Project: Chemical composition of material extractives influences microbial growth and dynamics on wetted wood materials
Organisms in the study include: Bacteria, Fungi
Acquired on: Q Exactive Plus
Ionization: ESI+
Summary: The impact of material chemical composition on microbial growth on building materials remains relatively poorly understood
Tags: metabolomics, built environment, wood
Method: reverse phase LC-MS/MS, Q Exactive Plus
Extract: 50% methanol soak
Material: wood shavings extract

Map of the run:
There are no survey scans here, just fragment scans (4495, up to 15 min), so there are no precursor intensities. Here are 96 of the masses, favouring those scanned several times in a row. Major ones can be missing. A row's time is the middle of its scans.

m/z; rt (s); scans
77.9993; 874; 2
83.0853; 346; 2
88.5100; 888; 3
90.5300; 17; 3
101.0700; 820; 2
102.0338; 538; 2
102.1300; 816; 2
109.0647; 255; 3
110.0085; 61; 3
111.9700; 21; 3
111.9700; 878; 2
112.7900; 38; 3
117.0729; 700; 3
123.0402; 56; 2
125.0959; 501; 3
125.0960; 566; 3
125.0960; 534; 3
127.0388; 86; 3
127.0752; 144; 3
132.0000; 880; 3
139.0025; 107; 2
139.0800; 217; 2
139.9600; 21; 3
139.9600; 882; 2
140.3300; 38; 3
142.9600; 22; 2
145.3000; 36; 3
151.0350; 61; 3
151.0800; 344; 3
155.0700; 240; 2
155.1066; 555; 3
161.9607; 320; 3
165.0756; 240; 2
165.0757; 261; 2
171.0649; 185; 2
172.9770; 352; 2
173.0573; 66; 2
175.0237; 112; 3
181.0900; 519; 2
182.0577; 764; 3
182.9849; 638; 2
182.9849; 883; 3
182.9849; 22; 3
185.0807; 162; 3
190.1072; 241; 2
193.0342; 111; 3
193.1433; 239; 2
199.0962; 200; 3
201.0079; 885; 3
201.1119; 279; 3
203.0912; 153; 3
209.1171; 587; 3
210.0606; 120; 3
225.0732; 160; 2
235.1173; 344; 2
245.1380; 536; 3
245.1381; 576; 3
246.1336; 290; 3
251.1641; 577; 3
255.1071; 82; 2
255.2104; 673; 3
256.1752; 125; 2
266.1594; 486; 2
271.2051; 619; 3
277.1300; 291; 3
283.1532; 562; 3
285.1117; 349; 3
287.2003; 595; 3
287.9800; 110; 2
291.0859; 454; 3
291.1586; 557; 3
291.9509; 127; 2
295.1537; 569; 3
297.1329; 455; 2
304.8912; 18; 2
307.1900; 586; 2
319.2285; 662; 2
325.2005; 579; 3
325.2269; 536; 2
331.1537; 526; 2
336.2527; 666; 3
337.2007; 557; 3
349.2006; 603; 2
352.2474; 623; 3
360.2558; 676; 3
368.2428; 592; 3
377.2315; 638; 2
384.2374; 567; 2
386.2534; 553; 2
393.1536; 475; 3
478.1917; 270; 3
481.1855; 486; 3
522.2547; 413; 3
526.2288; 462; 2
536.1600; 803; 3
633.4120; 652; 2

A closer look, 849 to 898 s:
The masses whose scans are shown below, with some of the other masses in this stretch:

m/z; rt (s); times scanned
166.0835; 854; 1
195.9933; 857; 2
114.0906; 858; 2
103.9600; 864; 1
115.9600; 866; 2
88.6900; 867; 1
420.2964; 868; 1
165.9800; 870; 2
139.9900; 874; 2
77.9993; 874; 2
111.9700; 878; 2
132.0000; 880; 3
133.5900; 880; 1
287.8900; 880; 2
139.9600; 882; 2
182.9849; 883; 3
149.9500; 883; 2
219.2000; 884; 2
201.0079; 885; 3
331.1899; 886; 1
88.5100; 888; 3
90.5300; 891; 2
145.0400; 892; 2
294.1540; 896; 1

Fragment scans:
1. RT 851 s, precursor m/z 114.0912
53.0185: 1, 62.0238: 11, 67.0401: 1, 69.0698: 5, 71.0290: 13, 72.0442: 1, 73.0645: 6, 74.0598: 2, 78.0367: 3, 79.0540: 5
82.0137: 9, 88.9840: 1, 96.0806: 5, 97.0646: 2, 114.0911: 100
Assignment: Composition C6H12NO+; not identified further.

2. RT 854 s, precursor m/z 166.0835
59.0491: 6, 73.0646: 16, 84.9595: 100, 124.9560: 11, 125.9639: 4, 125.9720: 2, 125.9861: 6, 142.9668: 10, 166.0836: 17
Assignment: Ion formula probably C7H13NNaO2+. Another ion of the same compound would help confirm this. Much of the strong signal is not assigned to this ion.

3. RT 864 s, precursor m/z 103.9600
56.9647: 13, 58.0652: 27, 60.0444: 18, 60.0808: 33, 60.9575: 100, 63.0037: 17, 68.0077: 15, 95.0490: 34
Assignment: No confident match or formula.

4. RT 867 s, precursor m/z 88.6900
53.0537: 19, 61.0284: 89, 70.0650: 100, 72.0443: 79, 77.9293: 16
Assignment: Unknown.

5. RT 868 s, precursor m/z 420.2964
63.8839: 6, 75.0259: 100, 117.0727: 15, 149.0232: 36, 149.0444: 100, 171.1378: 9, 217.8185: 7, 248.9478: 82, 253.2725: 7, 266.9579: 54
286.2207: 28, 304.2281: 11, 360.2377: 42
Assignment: Fragments with one fitting formula: 171.1378 C10H19O2+, 149.0444 C5H9O5+.

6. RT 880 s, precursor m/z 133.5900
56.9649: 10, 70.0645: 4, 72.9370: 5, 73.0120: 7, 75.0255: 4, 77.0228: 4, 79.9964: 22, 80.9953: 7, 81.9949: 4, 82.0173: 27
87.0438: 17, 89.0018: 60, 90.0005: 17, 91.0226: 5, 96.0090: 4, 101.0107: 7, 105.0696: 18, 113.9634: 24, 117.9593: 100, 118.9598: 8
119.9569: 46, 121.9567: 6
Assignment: Not annotated.

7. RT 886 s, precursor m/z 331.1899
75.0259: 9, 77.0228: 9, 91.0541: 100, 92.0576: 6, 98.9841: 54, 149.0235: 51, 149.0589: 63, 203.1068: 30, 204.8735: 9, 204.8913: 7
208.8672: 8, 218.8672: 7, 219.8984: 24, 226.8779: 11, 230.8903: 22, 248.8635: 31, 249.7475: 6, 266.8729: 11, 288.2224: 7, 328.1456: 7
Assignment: C20H27O4+; most likely C20H26O4 as [M+H]+. No structure assigned. Estimated probability 0.74.
Peaks:
- 77.0228 C2H5O3+
- 91.0541 C7H7+
- 149.0235 C8H5O3+ loss of C12H22O
- 149.0589 C9H9O2+ loss of C11H18O2
- 203.1068 C13H15O2+ loss of C7H12O2

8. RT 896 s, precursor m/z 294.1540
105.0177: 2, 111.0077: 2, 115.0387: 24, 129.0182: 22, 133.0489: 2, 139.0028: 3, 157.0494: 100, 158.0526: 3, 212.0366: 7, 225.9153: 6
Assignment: Likely Triethyl citrate, CCOC(=O)CC(O)(CC(=O)OCC)C(=O)OCC (C12H20O7, [M+NH4]+). Estimated probability 0.87. Likely class: Carboxylic acids and derivatives.
Peaks:
- 115.0387 C5H7O3+ loss of C7H17NO4
- 129.0182 C5H5O4+
- 157.0494 C7H9O4+
Structure candidates for C12H20O7 [M+NH4]+, most likely first:
- Triethyl citrate, CCOC(=O)CC(O)(CC(=O)OCC)C(=O)OCC (87%)
- not listed (13%)

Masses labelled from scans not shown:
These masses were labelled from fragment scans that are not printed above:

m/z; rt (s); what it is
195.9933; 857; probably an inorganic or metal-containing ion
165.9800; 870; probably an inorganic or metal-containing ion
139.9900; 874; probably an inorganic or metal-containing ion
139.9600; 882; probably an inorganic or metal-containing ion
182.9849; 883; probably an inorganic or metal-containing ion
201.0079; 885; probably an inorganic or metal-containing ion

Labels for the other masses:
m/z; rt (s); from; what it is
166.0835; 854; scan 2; tentatively C7H13NNaO2+ (the spectrum may be mixed)
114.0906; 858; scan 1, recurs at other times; probably C6H12NO+ (perhaps background, or a peak's tail)
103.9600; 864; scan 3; no label
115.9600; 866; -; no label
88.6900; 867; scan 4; no label
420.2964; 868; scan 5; no label
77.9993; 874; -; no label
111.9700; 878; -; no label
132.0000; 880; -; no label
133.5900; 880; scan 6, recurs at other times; no label (perhaps background, or a peak's tail)
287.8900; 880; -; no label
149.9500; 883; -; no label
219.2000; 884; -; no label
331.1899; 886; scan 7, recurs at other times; probably C20H26O4 [M+H]+ (perhaps background, or a peak's tail)
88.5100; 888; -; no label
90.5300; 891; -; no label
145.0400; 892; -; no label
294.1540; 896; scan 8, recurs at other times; likely Triethyl citrate, C12H20O7 [M+NH4]+, usually a lab contaminant (perhaps background, or a peak's tail)